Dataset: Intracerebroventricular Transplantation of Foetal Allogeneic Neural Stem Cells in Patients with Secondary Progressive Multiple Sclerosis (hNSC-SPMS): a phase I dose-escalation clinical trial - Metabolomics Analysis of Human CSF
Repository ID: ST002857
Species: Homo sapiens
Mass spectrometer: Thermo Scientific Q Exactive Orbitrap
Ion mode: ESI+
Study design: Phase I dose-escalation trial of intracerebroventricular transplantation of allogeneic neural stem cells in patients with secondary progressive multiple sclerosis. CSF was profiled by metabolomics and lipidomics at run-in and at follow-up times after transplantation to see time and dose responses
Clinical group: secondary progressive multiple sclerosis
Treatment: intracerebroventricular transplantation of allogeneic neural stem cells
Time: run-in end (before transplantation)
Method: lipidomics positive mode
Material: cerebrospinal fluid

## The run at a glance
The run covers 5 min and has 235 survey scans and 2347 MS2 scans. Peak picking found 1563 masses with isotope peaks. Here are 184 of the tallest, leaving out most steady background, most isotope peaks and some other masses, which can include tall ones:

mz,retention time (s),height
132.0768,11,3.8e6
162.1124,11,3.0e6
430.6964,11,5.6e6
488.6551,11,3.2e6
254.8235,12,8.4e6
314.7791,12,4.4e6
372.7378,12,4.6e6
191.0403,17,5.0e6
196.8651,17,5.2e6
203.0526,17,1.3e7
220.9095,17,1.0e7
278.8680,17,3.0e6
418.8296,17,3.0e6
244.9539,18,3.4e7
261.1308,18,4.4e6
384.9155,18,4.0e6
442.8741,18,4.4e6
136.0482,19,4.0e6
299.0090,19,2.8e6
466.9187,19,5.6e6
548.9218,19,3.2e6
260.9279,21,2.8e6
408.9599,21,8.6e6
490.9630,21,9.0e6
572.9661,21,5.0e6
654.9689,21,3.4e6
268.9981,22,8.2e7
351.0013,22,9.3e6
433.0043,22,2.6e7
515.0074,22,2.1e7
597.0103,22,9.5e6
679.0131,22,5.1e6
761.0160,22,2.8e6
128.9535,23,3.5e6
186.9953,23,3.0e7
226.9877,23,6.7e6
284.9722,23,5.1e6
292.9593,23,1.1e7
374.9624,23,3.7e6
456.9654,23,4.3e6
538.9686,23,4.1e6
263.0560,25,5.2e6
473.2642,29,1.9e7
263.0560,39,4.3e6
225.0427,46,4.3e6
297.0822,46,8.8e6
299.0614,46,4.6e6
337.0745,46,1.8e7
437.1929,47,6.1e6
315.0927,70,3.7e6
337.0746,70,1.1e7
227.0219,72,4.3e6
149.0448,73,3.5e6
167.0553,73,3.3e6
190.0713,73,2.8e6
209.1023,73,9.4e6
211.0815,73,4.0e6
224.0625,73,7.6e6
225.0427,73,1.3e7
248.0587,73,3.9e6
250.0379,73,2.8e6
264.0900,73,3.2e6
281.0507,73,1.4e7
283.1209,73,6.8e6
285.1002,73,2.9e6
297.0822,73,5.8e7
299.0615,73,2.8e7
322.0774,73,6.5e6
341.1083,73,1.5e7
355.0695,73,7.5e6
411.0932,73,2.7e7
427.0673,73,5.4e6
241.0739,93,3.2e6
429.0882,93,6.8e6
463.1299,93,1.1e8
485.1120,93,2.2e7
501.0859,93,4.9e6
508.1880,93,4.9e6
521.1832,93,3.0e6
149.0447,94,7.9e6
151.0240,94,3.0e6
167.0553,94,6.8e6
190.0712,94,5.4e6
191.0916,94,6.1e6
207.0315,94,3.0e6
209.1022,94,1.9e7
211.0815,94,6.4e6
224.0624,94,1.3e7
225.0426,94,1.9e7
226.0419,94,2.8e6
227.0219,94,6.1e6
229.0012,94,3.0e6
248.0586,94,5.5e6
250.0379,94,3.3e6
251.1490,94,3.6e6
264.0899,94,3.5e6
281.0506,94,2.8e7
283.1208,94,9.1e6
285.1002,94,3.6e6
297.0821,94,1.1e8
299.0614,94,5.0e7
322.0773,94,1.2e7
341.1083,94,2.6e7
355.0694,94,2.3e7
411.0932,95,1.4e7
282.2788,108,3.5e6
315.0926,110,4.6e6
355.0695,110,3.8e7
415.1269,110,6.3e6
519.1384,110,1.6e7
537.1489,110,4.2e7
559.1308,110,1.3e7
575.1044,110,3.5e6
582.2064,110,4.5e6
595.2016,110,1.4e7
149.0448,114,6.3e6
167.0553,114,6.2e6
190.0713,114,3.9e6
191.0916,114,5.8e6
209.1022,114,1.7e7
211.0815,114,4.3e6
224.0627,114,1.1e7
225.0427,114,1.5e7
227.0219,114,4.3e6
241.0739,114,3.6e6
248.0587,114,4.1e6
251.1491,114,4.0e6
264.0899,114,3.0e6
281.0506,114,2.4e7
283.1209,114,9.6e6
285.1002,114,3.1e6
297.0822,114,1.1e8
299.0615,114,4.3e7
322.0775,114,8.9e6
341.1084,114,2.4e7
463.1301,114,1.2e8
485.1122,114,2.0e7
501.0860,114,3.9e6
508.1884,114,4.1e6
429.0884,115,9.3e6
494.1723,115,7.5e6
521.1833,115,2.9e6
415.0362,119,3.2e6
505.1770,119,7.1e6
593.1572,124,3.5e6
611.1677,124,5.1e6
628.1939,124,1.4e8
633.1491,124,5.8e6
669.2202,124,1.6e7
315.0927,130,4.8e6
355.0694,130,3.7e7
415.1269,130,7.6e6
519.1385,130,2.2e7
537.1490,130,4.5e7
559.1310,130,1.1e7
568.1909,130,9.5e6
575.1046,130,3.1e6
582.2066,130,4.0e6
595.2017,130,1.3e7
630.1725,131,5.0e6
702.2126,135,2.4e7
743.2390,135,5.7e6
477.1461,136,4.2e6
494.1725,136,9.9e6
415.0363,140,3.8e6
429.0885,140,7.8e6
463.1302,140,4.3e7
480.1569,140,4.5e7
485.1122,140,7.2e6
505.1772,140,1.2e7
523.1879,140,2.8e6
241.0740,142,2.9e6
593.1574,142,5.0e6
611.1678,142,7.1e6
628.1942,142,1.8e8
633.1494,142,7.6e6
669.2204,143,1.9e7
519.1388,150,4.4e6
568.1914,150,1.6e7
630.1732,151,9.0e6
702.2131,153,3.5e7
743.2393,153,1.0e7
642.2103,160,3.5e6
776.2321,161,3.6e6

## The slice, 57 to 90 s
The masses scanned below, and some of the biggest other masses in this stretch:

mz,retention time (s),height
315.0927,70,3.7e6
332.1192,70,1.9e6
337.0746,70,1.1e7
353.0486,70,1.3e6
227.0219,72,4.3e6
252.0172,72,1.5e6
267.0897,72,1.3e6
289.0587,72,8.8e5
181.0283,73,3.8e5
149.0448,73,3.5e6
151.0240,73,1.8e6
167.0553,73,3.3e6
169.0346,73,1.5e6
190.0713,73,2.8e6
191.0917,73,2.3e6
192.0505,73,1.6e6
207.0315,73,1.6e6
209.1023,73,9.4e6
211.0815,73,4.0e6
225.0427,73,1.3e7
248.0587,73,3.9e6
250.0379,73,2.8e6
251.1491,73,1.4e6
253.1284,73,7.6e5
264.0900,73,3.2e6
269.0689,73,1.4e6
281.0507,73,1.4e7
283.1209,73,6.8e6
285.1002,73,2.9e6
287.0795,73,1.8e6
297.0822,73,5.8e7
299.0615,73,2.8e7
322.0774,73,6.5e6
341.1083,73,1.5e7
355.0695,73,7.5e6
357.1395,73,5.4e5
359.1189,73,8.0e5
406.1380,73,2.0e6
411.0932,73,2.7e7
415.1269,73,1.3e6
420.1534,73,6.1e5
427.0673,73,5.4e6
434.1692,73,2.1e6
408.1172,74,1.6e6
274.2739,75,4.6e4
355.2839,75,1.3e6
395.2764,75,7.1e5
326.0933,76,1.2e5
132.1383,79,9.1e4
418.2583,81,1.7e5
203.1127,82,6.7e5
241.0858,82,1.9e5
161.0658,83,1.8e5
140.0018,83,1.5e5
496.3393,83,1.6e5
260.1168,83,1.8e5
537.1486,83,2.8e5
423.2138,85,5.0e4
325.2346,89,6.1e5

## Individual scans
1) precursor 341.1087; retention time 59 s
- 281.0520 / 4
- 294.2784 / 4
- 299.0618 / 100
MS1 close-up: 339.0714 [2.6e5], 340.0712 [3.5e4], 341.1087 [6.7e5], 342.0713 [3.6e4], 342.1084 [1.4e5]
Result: Reads as siloxane background ion. This scan alone may not settle the call.

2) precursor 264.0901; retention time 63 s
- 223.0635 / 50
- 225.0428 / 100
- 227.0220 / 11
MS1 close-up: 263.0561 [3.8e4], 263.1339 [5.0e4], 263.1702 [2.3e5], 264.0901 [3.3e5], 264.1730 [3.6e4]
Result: Reads as siloxane background ion.

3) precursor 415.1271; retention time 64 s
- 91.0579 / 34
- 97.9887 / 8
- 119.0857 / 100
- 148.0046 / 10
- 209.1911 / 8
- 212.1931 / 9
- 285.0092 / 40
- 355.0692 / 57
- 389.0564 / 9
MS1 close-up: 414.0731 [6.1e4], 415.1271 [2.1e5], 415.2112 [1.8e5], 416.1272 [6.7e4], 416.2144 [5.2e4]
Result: Reads as siloxane background ion. The spectrum may be mixed.

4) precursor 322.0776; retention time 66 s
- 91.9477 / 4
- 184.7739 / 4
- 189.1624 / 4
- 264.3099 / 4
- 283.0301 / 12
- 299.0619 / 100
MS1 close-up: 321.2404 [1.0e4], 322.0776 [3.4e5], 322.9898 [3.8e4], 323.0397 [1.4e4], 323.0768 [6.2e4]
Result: Reads as siloxane background ion. This scan alone may not settle the call.

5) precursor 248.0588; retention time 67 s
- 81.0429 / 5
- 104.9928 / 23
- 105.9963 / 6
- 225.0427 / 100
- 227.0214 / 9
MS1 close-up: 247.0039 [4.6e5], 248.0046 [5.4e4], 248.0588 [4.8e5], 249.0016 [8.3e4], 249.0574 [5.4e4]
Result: Reads as siloxane background ion.

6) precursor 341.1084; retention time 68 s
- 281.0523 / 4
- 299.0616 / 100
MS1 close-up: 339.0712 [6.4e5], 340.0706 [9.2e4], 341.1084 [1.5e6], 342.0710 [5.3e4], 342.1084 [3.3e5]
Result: Reads as siloxane background ion.

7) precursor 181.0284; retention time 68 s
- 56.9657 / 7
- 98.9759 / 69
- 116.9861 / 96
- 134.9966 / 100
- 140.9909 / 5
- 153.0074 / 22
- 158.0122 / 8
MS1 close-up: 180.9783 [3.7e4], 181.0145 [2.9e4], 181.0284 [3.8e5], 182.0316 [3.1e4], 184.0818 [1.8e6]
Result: Likely calcium adduct ion: CaC9H10Na+.

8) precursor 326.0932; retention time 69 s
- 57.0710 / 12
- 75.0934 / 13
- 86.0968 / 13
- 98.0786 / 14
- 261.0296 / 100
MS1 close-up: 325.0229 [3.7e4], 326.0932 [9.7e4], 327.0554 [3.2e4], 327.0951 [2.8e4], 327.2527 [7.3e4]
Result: Unknown.

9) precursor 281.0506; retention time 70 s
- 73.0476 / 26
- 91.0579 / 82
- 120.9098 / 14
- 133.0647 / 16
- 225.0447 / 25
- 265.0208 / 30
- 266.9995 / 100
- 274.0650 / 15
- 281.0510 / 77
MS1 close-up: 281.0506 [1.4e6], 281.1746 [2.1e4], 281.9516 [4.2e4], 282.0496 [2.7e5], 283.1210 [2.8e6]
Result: Reads as siloxane background ion.

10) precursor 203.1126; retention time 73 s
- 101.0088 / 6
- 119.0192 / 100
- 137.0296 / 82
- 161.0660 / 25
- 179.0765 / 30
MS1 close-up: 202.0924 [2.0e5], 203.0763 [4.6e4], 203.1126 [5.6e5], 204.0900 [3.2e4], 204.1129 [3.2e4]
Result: Likely magnesium adduct ion: MgC8H19O4+.

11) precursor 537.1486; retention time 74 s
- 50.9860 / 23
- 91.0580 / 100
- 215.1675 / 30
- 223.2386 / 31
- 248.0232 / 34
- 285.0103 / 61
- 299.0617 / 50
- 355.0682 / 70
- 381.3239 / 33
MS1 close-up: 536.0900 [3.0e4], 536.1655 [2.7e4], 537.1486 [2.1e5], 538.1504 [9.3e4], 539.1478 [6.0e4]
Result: Reads as siloxane background ion.

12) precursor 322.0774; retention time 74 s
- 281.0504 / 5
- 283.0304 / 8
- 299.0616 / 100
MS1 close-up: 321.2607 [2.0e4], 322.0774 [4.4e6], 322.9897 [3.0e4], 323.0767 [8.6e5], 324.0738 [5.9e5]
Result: Reads as siloxane background ion.

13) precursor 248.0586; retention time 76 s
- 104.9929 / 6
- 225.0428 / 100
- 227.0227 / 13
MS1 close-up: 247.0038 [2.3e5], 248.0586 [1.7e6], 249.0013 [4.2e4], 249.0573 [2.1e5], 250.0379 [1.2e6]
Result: Reads as siloxane background ion.

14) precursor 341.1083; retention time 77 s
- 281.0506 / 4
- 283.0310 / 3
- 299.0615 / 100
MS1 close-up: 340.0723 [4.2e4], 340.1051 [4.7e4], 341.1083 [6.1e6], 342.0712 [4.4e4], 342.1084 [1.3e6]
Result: Reads as siloxane background ion.

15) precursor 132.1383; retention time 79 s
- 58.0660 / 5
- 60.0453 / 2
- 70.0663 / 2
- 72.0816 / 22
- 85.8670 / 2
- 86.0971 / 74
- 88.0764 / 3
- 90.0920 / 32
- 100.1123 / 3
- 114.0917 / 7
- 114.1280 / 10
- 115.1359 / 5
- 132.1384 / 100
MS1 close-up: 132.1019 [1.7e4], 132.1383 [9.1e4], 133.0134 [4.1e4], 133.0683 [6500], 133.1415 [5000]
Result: C7H18NO+; most likely C7H17NO as [M+H]+. No structure assigned. Likely class: Organonitrogen compounds.
Annotated peaks:
  m/z 132.1384 precursor
  m/z 114.1280 C7H16N+
  m/z 100.1123 C6H14N+
  m/z 90.0920 C4H12NO+
  m/z 86.0971 C5H12N+
  m/z 72.0816 C4H10N+
  m/z 58.0660 C3H8N+
Structure candidates for C7H17NO [M+H]+, most likely first:
  N-methyl-N-propylpropan-1-amine oxide, CCC[N+](C)([O-])CCC (in silico): 13%
  other: 87%

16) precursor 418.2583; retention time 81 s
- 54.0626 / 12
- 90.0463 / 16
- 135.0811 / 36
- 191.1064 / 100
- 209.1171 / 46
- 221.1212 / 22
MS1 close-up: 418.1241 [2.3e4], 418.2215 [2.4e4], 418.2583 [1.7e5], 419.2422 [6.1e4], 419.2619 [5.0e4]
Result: The ion is C24H36NO5+.
Annotated peaks:
  m/z 221.1212 C16H15N+•
  m/z 209.1171 C12H17O3+
  m/z 191.1064 C12H15O2+
  m/z 135.0811 C9H11O+
  m/z 90.0463 C7H6+•

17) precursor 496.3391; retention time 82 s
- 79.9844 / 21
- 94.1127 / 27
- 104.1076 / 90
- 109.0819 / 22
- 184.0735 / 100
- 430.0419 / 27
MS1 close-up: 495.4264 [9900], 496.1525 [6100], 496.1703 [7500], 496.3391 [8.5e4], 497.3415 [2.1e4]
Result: LPC 16:0, C24H50NO7P, [M+H]+; lysophosphatidylcholine by its class-specific fragments.
Annotated peaks:
  m/z 184.0735 C5H15NO4P+
  m/z 104.1076 C5H14NO+

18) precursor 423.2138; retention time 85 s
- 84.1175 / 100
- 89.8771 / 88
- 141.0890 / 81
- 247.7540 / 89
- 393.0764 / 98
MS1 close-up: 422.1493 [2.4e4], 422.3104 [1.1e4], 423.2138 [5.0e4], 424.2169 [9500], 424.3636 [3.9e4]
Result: Ion formula probably C24H32NaO5+. This ion alone may not settle the call. Much of the strong signal is not assigned to this ion.

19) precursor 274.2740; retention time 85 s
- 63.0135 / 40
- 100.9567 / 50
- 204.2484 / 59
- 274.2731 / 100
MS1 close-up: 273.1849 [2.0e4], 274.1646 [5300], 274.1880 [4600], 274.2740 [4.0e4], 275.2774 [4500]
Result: Ion formula probably C16H36NO2+. Much of the strong signal is not assigned to this ion.

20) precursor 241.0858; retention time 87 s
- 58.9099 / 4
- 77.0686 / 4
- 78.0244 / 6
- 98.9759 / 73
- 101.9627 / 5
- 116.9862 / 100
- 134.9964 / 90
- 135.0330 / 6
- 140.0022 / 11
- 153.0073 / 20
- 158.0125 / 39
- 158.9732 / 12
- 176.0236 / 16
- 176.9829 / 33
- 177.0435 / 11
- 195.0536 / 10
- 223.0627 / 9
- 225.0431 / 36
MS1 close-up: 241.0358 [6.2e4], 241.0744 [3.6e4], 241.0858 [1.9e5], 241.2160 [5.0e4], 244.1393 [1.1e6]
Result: Likely calcium adduct ion: CaC9H17N2O3+. The spectrum may be mixed.

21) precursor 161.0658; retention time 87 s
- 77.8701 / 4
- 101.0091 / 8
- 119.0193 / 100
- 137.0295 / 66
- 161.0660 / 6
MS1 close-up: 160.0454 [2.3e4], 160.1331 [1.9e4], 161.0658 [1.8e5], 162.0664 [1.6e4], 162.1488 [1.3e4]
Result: Likely magnesium adduct ion: MgC5H13O4+.

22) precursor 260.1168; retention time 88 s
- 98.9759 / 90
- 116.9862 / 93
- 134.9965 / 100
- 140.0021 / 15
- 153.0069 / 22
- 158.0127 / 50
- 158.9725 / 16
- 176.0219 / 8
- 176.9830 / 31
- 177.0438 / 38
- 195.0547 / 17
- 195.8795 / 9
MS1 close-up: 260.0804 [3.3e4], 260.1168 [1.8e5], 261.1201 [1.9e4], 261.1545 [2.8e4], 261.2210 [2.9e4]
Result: Likely calcium adduct ion: CaC10H22NO4+.

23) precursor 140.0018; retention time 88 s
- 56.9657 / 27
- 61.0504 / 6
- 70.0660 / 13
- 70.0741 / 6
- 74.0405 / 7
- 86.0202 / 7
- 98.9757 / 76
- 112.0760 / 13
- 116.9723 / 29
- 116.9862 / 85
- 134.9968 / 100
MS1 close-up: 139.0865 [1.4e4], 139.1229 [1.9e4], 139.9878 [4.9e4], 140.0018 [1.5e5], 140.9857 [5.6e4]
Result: Reads as inorganic or metal-containing ion.

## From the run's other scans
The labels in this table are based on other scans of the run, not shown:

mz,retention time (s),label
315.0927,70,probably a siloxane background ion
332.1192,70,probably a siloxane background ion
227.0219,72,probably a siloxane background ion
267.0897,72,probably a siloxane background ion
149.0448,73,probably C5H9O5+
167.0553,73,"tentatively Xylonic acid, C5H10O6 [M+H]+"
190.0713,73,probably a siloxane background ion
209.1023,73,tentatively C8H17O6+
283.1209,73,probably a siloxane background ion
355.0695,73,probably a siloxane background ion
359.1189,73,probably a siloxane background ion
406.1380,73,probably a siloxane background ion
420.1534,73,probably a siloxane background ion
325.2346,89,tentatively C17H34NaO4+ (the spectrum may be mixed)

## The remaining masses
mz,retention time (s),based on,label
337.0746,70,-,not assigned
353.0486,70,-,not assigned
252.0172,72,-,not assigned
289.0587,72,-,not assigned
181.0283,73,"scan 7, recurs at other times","probably a calcium adduct ion (perhaps background, or a peak's tail)"
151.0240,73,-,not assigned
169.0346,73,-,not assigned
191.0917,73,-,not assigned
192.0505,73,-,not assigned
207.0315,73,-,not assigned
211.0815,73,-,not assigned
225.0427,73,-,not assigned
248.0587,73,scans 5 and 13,probably a siloxane background ion
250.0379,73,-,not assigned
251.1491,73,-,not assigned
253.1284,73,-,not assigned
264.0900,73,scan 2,probably a siloxane background ion
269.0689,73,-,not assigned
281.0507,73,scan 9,probably a siloxane background ion
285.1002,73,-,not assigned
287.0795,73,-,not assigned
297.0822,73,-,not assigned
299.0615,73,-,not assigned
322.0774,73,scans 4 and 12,probably a siloxane background ion
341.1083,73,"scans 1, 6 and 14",probably a siloxane background ion
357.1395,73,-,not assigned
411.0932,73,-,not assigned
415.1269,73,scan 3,probably a siloxane background ion
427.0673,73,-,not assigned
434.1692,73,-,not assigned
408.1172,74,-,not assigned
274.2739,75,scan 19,tentatively C16H36NO2+ (the spectrum may be mixed)
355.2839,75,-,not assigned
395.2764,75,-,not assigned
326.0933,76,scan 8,not assigned
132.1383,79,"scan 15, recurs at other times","probably C7H17NO [M+H]+ (perhaps background, or a peak's tail)"
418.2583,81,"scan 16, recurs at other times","C24H36NO5+ (perhaps background, or a peak's tail)"
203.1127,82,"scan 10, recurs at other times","probably a magnesium adduct ion (perhaps background, or a peak's tail)"
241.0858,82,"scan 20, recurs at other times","probably a calcium adduct ion (perhaps background, or a peak's tail)"
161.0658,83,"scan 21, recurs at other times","probably a magnesium adduct ion (perhaps background, or a peak's tail)"
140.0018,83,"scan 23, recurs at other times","probably an inorganic or metal-containing ion (perhaps background, or a peak's tail)"
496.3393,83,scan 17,"LPC 16:0, C24H50NO7P [M+H]+"
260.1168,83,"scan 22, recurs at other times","probably a calcium adduct ion (perhaps background, or a peak's tail)"
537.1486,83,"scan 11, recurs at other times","probably a siloxane background ion (perhaps background, or a peak's tail)"
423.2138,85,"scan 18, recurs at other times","tentatively C24H32NaO5+ (the spectrum may be mixed) (perhaps background, or a peak's tail)"